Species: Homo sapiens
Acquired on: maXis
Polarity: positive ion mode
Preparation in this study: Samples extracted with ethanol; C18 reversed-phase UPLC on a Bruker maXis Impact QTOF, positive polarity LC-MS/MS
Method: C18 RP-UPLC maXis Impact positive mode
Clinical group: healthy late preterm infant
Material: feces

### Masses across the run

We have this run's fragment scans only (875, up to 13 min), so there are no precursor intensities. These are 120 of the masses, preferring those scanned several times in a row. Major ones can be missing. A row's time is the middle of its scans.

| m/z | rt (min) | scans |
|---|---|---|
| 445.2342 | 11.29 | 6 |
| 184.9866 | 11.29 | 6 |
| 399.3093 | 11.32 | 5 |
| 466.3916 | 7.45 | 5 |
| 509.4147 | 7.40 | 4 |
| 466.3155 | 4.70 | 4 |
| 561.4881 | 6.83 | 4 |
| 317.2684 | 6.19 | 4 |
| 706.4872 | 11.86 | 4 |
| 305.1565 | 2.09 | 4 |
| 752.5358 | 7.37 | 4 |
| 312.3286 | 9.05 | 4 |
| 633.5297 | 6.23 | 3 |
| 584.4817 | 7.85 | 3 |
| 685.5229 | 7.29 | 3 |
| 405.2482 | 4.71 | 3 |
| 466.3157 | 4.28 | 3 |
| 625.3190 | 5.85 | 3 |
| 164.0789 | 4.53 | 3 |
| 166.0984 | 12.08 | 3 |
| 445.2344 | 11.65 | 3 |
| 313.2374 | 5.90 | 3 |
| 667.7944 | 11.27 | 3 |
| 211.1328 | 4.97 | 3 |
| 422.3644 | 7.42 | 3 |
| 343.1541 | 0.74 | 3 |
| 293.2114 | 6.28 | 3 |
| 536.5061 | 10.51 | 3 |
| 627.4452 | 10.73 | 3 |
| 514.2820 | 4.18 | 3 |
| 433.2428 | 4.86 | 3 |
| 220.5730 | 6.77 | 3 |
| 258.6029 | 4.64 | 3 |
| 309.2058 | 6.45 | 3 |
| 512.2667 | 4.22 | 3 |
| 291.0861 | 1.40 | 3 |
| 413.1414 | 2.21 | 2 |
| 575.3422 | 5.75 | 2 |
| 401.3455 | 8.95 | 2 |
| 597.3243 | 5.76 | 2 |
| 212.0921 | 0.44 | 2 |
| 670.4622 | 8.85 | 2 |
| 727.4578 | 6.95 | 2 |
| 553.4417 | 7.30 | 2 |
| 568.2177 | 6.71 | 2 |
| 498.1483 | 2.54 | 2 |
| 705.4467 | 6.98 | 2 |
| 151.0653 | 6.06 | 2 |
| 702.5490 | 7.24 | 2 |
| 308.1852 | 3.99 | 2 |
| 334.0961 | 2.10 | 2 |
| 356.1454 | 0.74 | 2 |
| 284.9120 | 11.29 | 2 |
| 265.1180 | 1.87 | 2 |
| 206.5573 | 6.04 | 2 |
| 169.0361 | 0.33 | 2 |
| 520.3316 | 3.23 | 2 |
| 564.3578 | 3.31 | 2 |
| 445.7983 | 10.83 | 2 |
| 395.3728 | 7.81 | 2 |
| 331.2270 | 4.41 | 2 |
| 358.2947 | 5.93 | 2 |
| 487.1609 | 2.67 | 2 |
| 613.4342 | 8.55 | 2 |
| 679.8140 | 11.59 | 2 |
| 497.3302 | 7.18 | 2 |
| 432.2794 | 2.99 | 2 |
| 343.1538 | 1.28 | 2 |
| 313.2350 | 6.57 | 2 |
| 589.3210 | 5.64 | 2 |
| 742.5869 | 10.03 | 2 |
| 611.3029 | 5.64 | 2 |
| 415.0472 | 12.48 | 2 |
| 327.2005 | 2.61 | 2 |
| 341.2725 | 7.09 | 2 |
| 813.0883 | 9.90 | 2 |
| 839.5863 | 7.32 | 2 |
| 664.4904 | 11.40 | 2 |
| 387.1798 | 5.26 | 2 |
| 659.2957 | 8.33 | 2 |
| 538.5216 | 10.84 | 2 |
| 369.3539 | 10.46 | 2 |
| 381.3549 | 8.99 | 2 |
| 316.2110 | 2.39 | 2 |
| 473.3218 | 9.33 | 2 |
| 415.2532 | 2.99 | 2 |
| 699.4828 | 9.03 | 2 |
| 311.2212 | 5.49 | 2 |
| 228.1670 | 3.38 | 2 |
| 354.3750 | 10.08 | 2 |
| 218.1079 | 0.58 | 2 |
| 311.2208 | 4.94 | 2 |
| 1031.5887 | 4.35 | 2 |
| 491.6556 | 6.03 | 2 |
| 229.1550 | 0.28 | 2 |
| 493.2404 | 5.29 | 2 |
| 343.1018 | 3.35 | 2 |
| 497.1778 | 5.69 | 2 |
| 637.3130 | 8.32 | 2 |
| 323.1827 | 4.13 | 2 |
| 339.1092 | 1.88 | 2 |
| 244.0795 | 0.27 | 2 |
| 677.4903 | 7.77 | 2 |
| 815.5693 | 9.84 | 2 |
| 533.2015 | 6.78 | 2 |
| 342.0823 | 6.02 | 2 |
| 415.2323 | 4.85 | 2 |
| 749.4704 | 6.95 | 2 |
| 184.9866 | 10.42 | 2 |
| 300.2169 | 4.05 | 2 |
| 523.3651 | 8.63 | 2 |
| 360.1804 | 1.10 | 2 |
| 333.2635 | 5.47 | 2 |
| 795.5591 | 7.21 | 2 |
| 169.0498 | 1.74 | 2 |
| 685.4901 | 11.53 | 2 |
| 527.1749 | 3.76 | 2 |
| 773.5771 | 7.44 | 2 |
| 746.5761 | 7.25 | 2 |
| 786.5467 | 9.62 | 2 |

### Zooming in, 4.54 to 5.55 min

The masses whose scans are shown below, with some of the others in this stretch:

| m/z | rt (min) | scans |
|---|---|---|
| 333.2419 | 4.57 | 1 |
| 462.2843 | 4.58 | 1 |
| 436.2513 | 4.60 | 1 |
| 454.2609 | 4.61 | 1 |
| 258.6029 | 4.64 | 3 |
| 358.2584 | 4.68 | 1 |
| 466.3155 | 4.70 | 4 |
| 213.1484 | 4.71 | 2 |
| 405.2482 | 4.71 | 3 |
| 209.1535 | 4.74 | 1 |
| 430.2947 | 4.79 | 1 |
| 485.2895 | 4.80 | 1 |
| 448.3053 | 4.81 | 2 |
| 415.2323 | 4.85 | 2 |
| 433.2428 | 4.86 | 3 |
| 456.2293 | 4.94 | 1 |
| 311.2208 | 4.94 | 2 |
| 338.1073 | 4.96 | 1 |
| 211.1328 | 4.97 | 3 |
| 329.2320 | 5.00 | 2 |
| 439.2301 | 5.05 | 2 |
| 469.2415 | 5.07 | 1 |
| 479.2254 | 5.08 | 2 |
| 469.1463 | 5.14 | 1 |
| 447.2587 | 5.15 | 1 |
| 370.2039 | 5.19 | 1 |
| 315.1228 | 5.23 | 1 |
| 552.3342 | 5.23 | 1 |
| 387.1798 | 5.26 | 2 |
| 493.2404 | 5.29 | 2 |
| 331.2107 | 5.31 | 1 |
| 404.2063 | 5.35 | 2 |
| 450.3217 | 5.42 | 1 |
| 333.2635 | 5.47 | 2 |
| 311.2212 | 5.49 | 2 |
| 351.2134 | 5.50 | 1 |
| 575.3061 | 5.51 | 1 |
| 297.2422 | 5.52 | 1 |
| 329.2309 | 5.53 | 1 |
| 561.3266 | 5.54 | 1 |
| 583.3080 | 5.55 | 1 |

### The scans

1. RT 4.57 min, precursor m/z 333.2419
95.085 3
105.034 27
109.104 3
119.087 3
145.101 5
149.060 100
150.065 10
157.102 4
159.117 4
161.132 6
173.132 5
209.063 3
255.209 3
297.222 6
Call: Best ion formula, uncertain: C21H33O3+. Confidence 0.71.
Structure candidates for C21H32O3 [M+H]+, most likely first: 17alpha-hydroxypregnenolone, CC(=O)C1(O)CCC2C3CC=C4CC(O)CCC4(C)C3CCC21C, p=6%; Alfaxalone, CC(=O)C1CCC2C3CCC4CC(O)CCC4(C)C3C(=O)CC12C, p=4%; none of these, p=90%
Annotated peaks: 105.034 C7H5O+; 145.101 C11H13+; 149.060 C9H9O2+; 161.132 C12H17+; 173.132 C13H17+; 297.222 C21H29O+ (loss of 2 H2O)

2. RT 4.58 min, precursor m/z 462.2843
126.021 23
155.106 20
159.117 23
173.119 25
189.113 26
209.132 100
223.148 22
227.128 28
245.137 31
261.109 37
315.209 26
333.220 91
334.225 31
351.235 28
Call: Best ion formula, uncertain: C26H40NO6+. Confidence 0.83.
Annotated peaks: 159.117 C12H15+; 173.119 C12H15N+•; 189.113 C9H17O4+; 209.132 C16H17+; 223.148 C17H19+; 227.128 C12H19O4+; 333.220 C24H29O+

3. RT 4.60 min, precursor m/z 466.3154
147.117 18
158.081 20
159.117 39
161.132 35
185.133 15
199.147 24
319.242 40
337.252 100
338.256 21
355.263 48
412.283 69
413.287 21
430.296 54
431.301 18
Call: glycohyocholic acid, C26H43NO6, [M+H]+, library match (level 2). SMILES C12(C)CCC3C(C(O)C(O)C4CC(O)CCC43C)C1CCC2C(C)CCC(=O)NCC(=O)O.
Annotated peaks: 147.117 C11H15+; 158.081 C7H12NO3+ from *C(C)CCC(=O)NCC(=O)O; 159.117 C12H15+; 161.132 C12H17+; 185.133 C14H17+; 199.147 C15H19+; 319.242 C24H31+; 337.252 C24H33O+; 355.263 C24H35O2+; 430.296 C26H40NO4+ (loss of 2 H2O)

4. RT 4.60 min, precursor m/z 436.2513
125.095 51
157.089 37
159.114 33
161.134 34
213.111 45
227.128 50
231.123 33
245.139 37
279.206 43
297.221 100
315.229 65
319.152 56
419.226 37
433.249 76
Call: Best ion formula, uncertain: C24H38NO4S+.

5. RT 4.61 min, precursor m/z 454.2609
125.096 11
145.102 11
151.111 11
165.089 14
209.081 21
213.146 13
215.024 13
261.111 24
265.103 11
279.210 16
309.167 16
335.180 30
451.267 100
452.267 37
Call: Best ion formula, uncertain: C24H40NO5S+. A better scan would help confirm this.

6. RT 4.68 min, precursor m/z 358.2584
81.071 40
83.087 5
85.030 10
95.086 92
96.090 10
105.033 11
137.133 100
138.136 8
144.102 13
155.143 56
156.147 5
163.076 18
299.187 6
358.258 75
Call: Likely formula C19H35NO5 ([M+H]+, ion C19H36NO5+). Confidence 0.78.
Annotated peaks: 95.086 C7H11+; 105.033 C7H5O+; 137.133 C10H17+; 144.102 C7H14NO2+; 155.143 C10H19O+; 163.076 C10H11O2+; 358.258 C19H36NO5+ precursor

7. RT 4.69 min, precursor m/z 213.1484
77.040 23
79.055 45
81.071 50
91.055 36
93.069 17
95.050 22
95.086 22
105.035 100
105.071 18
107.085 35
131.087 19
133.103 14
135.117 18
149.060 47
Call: Composition C12H21O3+; not identified further. This ion alone may not settle the call.

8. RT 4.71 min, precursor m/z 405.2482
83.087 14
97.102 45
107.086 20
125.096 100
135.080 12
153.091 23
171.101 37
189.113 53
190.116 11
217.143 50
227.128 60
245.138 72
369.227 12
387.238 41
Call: Best ion formula, uncertain: C20H37O8+.
Annotated peaks: 97.102 C7H13+; 107.086 C8H11+; 125.096 C8H13O+; 135.080 C9H11O+; 153.091 C9H13O2+; 171.101 C9H15O3+; 189.113 C9H17O4+; 217.143 C11H21O4+; 227.128 C12H19O4+; 245.138 C12H21O5+; 369.227 C20H33O6+ (loss of 2 H2O); 387.238 C20H35O7+ (loss of H2O)

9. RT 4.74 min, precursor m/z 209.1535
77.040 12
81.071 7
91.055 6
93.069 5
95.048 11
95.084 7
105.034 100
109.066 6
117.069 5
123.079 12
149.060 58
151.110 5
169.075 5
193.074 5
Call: Composition C13H21O2+; not identified further. A better scan would help confirm this. Confidence 0.97.
Annotated peaks: 77.040 C6H5+; 91.055 C7H7+; 105.034 C7H5O+; 109.066 C7H9O+

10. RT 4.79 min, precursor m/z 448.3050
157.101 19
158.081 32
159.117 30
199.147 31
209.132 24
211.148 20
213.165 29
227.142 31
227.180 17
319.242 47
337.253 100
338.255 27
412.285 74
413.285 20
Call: Level 2: glycocholic acid | C26H43NO6 | [M+H-H2O]+ | CC(CCC(=O)NCC(=O)O)C1CCC2C3C(O)CC4CC(O)CCC4(C)C3CC(O)C12C Ambiguous: glycohyocholic acid (CC(CCC(=O)NCC(=O)O)C1CCC2C3C(O)C(O)C4CC(O)CCC4(C)C3CCC12C) fits too.
Annotated peaks: 157.101 C12H13+; 158.081 C7H12NO3+; 159.117 C12H15+; 199.147 C15H19+; 209.132 C16H17+; 211.148 C16H19+; 213.165 C16H21+; 227.142 C16H19O+; 227.180 C17H23+; 319.242 C24H31+; 337.253 C24H33O+; 412.285 C26H38NO3+ (loss of 2 H2O)

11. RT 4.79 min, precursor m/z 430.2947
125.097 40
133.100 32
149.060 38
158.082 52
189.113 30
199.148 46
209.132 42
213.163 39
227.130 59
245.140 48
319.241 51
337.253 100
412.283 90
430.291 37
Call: Elutes with scan 10, and together they fit one molecule, C26H43NO6, as [M+H-H2O]+ there and [M+H-2H2O]+ here. So this ion is probably C26H40NO4+.
Annotated peaks: 125.097 C8H13O+; 133.100 C10H13+; 149.060 C9H9O2+; 158.082 C7H12NO3+; 199.148 C15H19+; 209.132 C16H17+; 213.163 C16H21+; 227.130 C15H17NO+•; 245.140 C15H19NO2+•; 319.241 C24H31+; 337.253 C24H33O+ (loss of C2H7NO3); 412.283 C26H38NO3+ (loss of H2O); 430.291 C26H40NO4+ precursor

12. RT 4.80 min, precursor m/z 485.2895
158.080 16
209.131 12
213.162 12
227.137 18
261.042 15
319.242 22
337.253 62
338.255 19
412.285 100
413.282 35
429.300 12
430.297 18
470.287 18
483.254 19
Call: No annotation.

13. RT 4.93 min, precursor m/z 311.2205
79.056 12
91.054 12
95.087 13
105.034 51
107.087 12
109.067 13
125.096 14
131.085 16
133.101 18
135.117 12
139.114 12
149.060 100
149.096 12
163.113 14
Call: Composition C18H31O4+; not identified further. A better scan would help confirm this. Confidence 0.97.
Annotated peaks: 91.054 C7H7+; 105.034 C7H5O+; 125.096 C8H13O+; 131.085 C10H11+; 133.101 C10H13+; 135.117 C10H15+; 149.060 C9H9O2+; 149.096 C10H13O+

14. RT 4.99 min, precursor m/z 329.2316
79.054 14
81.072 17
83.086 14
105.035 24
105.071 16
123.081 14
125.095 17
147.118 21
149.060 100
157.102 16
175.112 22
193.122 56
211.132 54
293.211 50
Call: A weak lead: FA 18:2;O3, C18H32O5, [M+H]+. Confidence 0.57.
Annotated peaks: 79.054 C6H7+; 83.086 C6H11+; 105.071 C8H9+; 123.081 C8H11O+; 125.095 C8H13O+; 147.118 C11H15+; 149.060 C9H9O2+; 175.112 C12H15O+; 211.132 C12H19O3+; 293.211 C18H29O3+ (loss of 2 H2O)

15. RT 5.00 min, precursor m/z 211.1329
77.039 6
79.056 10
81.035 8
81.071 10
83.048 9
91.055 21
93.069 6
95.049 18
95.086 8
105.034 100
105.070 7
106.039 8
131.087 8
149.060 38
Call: Likely formula C12H18O3 ([M+H]+, ion C12H19O3+). Confidence 0.84.
Annotated peaks: 77.039 C6H5+; 83.048 C5H7O+; 91.055 C7H7+; 93.069 C7H9+; 95.049 C6H7O+; 95.086 C7H11+; 105.034 C7H5O+; 105.070 C8H9+; 149.060 C9H9O2+

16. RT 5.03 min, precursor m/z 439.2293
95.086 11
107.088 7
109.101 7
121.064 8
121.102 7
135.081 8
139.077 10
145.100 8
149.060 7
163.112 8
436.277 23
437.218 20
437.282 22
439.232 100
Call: Small ions: 163.112 C11H15O+, 135.081 C9H11O+, 121.102 C9H13+, 109.101 C8H13+, 95.086 C7H11+.

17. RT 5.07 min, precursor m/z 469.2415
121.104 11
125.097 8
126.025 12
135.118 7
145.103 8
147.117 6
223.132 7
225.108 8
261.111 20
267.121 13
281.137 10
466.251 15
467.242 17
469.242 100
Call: Best ion formula, uncertain: C22H38NaO9+.
Annotated peaks: 135.118 C10H15+; 147.117 C11H15+; 223.132 C13H19O3+; 261.111 C13H18NaO4+; 267.121 C12H20NaO5+; 469.242 C22H38NaO9+ precursor

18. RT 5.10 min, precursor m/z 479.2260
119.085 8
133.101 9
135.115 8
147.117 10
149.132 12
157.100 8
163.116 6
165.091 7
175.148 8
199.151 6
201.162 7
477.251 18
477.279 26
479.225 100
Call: Best ion formula, uncertain: C25H35O9+.

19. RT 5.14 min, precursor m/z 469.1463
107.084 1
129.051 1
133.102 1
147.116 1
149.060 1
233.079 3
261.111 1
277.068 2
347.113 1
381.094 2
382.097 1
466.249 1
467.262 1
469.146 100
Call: Likely formula C23H26O9 ([M+Na]+, ion C23H26NaO9+). Confidence 0.90. Class: Benzene and substituted derivatives.
Structure candidates for C23H26O9 [M+Na]+, most likely first: O=C(OCCOCCOC(=O)c1ccccc1C(=O)OCCOCCO)c1ccccc1 (in silico), p=22%; none of these, p=78%
Annotated peaks: 129.051 C4H10NaO3+; 133.102 C10H13+; 149.060 C9H9O2+; 233.079 C11H14NaO4+; 261.111 C13H18NaO4+; 277.068 C12H14NaO6+; 347.113 C18H19O7+; 381.094 C19H18NaO7+ (loss of C4H8O2); 469.146 C23H26NaO9+ precursor

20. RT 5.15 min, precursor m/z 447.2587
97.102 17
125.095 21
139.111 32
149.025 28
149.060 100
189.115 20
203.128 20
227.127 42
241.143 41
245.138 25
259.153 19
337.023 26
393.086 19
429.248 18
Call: Best ion formula, uncertain: C22H39O9+.
Annotated peaks: 97.102 C7H13+; 125.095 C8H13O+; 149.060 C9H9O2+; 203.128 C10H19O4+; 227.127 C12H19O4+; 241.143 C13H21O4+; 245.138 C12H21O5+; 259.153 C13H23O5+; 429.248 C22H37O8+ (loss of H2O)

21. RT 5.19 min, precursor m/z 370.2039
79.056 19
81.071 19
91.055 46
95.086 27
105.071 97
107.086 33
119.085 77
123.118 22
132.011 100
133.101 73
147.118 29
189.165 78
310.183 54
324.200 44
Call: Likely formula C19H31NO4S ([M+H]+, ion C19H32NO4S+). Confidence 0.88.
Structure candidates for C19H31NO4S [M+H]+, most likely first: CCCCCCCC=CC=CC=CC(CC(=O)O)SCC(N)C(=O)O (in silico), p=14%; none of these, p=86%
Annotated peaks: 91.055 C7H7+; 95.086 C7H11+; 105.071 C8H9+; 107.086 C8H11+; 119.085 C9H11+; 123.118 C9H15+; 132.011 C4H6NO2S+; 133.101 C10H13+; 147.118 C11H15+; 189.165 C14H21+; 310.183 C17H28NO2S+ (loss of C2H4O2); 324.200 C18H30NO2S+ (loss of CH2O2)

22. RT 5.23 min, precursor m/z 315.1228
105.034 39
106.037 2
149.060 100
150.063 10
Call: Tentatively Diethylene glycol dibenzoate, O=C(OCCOCCOC(=O)c1ccccc1)c1ccccc1 (C18H18O5, [M+H]+). Confidence 0.56.
Structure candidates for C18H18O5 [M+H]+, most likely first: Diethylene glycol dibenzoate, O=C(OCCOCCOC(=O)c1ccccc1)c1ccccc1, p=56%; none of these, p=44%
Annotated peaks: 105.034 C7H5O+; 149.060 C9H9O2+

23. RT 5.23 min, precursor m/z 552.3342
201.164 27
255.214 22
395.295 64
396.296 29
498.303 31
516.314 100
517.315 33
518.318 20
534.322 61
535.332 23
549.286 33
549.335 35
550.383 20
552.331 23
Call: Best ion formula, uncertain: C30H50NO6S+. A better scan would help confirm this. Confidence 0.88.
Annotated peaks: 201.164 C15H21+; 255.214 C16H31S+; 395.295 C27H39O2+; 498.303 C30H44NO3S+ (loss of 3 H2O); 516.314 C30H46NO4S+ (loss of 2 H2O); 535.332 C30H49NO5S+•; 552.331 C30H50NO6S+ precursor

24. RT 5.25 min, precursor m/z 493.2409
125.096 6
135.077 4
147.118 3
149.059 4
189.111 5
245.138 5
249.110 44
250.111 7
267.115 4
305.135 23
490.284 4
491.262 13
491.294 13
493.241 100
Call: Best ion formula, uncertain: C24H38NaO9+. A better scan would help confirm this. Confidence 0.71.
Annotated peaks: 125.096 C8H13O+; 149.059 C9H9O2+; 245.138 C12H21O5+; 249.110 C12H18NaO4+; 305.135 C15H22NaO5+; 493.241 C24H38NaO9+ precursor

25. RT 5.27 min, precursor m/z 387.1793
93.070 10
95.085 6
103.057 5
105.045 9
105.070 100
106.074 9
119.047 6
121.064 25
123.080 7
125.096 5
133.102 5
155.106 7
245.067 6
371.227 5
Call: Best ion formula, uncertain: C22H27O6+. A better scan would help confirm this. Confidence 0.68.
Structure candidates for C22H26O6 [M+H]+, most likely first: Cc1ccc(C2OC3COC(c4ccc(C)cc4)OC3C(C(O)CO)O2)cc1, p=27%; Cc1cccc(C2OC3COC(c4cccc(C)c4)OC3C(C(O)CO)O2)c1, p=5%; Cc1ccc(C2OC3COC(c4ccccc4C)OC3C(C(O)CO)O2)cc1, p=4%; none of these, p=64%
Annotated peaks: 93.070 C7H9+; 95.085 C7H11+; 105.070 C8H9+; 123.080 C8H11O+; 125.096 C8H13O+; 133.102 C10H13+

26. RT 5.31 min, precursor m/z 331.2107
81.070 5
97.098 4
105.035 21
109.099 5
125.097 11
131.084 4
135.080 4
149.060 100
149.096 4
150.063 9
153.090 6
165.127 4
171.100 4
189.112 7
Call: Best ion formula, uncertain: C17H31O6+. This spectrum alone may not be enough to confirm it. Confidence 0.61.
Annotated peaks: 81.070 C6H9+; 105.035 C7H5O+; 125.097 C8H13O+; 135.080 C9H11O+; 149.060 C9H9O2+; 149.096 C10H13O+; 189.112 C9H17O4+

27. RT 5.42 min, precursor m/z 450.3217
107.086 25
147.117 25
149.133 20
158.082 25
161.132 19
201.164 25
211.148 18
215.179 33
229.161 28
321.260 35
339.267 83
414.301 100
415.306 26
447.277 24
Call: Likely Glycoursodeoxycholic acid, CC(CCC(=O)NCC(=O)O)C1CCC2C3C(O)CC4CC(O)CCC4(C)C3CCC12C (C26H43NO5, [M+H]+). Confidence 0.81. Class: Steroids and steroid derivatives.
Structure candidates for C26H43NO5 [M+H]+, most likely first: Glycoursodeoxycholic acid, CC(CCC(=O)NCC(=O)O)C1CCC2C3C(O)CC4CC(O)CCC4(C)C3CCC12C, p=81%; glycodeoxycholic acid, CC(CCC(=O)NCC(=O)O)C1CCC2C3CCC4CC(O)CCC4(C)C3CC(O)C12C, p=3%; none of these, p=16%
Annotated peaks: 107.086 C8H11+; 147.117 C11H15+; 149.133 C11H17+; 158.082 C7H12NO3+ from *C(C)CCC(=O)NCC(=O)O; 161.132 C12H17+; 201.164 C15H21+; 211.148 C16H19+; 215.179 C16H23+; 339.267 C24H35O+; 414.301 C26H40NO3+ (loss of 2 H2O)

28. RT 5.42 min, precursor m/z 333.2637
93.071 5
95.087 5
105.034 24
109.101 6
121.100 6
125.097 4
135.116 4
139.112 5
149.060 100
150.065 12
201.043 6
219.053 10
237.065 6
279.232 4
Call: Composition C18H37O5+; not identified further. A better scan would help confirm this.

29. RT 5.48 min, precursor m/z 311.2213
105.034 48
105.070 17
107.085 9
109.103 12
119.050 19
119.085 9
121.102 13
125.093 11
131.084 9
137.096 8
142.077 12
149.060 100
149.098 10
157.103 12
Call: Likely formula C18H30O4 ([M+H]+, ion C18H31O4+). A better scan would help confirm this. Confidence 0.71.
Structure candidates for C18H30O4 [M+H]+, most likely first: Sterebin A, CC(=O)C=CC1C(C)(O)C(O)C(O)C2C(C)(C)CCCC21C, p=24%; none of these, p=76%
Annotated peaks: 105.034 C7H5O+; 105.070 C8H9+; 107.085 C8H11+; 119.050 C8H7O+; 119.085 C9H11+; 121.102 C9H13+; 137.096 C9H13O+; 142.077 C11H10+•; 149.060 C9H9O2+

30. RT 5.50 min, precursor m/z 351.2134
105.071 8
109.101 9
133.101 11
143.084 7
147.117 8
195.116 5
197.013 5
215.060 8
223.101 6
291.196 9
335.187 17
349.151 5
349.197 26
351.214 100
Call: Best ion formula, uncertain: C18H32NaO5+. A better scan would help confirm this.

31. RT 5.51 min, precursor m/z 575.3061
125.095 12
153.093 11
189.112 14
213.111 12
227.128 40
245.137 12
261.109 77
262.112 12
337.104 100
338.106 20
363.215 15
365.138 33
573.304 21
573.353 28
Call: Best ion formula, uncertain: C28H47O12+. A better scan would help confirm this. Much of the strong signal is not assigned to this ion.

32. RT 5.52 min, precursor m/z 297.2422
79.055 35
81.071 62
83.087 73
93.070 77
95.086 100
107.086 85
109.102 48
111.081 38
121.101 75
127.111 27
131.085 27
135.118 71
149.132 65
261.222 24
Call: A weak lead: FA 18:2;O, C18H32O3, [M+H]+. Confidence 0.54.
Annotated peaks: 81.071 C6H9+; 83.087 C6H11+; 93.070 C7H9+; 95.086 C7H11+; 107.086 C8H11+; 109.102 C8H13+; 111.081 C7H11O+; 121.101 C9H13+; 127.111 C8H15O+; 131.085 C10H11+; 135.118 C10H15+; 149.132 C11H17+; 261.222 C18H29O+ (loss of 2 H2O)

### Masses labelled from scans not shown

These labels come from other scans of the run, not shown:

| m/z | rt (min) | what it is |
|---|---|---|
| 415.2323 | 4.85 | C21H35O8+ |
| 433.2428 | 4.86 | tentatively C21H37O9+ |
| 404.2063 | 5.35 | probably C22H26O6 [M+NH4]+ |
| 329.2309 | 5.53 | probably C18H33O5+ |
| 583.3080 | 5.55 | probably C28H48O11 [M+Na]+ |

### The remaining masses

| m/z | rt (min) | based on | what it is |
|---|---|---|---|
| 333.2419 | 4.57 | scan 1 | tentatively C21H33O3+ |
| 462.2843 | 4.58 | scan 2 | tentatively C26H40NO6+ |
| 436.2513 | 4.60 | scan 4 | tentatively C24H38NO4S+ |
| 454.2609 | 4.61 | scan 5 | tentatively C24H40NO5S+ |
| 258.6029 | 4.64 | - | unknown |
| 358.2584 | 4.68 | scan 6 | probably C19H35NO5 [M+H]+ |
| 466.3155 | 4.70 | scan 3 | putatively glycohyocholic acid, C26H43NO6 [M+H]+ |
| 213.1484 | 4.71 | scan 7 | probably C12H21O3+ |
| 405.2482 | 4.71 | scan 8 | tentatively C20H37O8+ |
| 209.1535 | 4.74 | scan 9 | probably C13H21O2+ |
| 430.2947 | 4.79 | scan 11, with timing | probably [M+H-2H2O]+ of the molecule that gives 448.3053 (putatively glycocholic acid or an isomer) |
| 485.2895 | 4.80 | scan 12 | unknown |
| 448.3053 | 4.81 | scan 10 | putatively glycocholic acid or an isomer, C26H43NO6 [M+H-H2O]+ |
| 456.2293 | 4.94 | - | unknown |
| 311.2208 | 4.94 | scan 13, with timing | probably [M+H-H2O]+ of the molecule that gives 329.2320 (tentatively FA 18:2;O3) |
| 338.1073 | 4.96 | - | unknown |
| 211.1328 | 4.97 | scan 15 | probably C12H18O3 [M+H]+ |
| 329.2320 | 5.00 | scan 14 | tentatively FA 18:2;O3, C18H32O5 [M+H]+ |
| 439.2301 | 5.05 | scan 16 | unknown |
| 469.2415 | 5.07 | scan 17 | tentatively C22H38NaO9+ |
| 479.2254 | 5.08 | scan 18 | tentatively C25H35O9+ |
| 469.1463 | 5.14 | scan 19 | probably C23H26O9 [M+Na]+ |
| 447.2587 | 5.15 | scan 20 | tentatively C22H39O9+ |
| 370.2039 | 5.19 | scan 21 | probably C19H31NO4S [M+H]+ |
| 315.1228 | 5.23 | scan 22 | tentatively Diethylene glycol dibenzoate, C18H18O5 [M+H]+, usually a lab contaminant |
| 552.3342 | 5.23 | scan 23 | tentatively C30H50NO6S+ |
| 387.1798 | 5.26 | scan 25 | tentatively C22H27O6+ |
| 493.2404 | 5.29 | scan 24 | tentatively C24H38NaO9+ |
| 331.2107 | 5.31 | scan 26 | tentatively C17H31O6+ |
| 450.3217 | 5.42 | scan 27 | likely Glycoursodeoxycholic acid, C26H43NO5 [M+H]+ |
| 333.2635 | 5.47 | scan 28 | probably C18H37O5+ |
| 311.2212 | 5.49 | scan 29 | probably C18H30O4 [M+H]+ |
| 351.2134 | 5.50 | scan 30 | tentatively C18H32NaO5+ |
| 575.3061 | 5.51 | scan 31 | tentatively C28H47O12+ (the spectrum may be mixed) |
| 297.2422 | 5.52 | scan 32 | tentatively FA 18:2;O, C18H32O3 [M+H]+ |
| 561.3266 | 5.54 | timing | probably [M+H]+ of the molecule that gives 583.3080 (C28H48O11) |

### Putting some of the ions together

- At 4.81 min, 2 masses probably come from one molecule, putatively glycocholic acid or an isomer (C26H43NO6): 448.3053 [M+H-H2O]+ and 430.2947 [M+H-2H2O]+.
- At 5.00 min, 2 masses probably come from one molecule, tentatively FA 18:2;O3 (C18H32O5): 329.2320 [M+H]+ and 311.2208 [M+H-H2O]+.
- At 5.55 min, 2 masses probably come from one molecule, C28H48O11: 583.3080 [M+Na]+ and 561.3266 [M+H]+.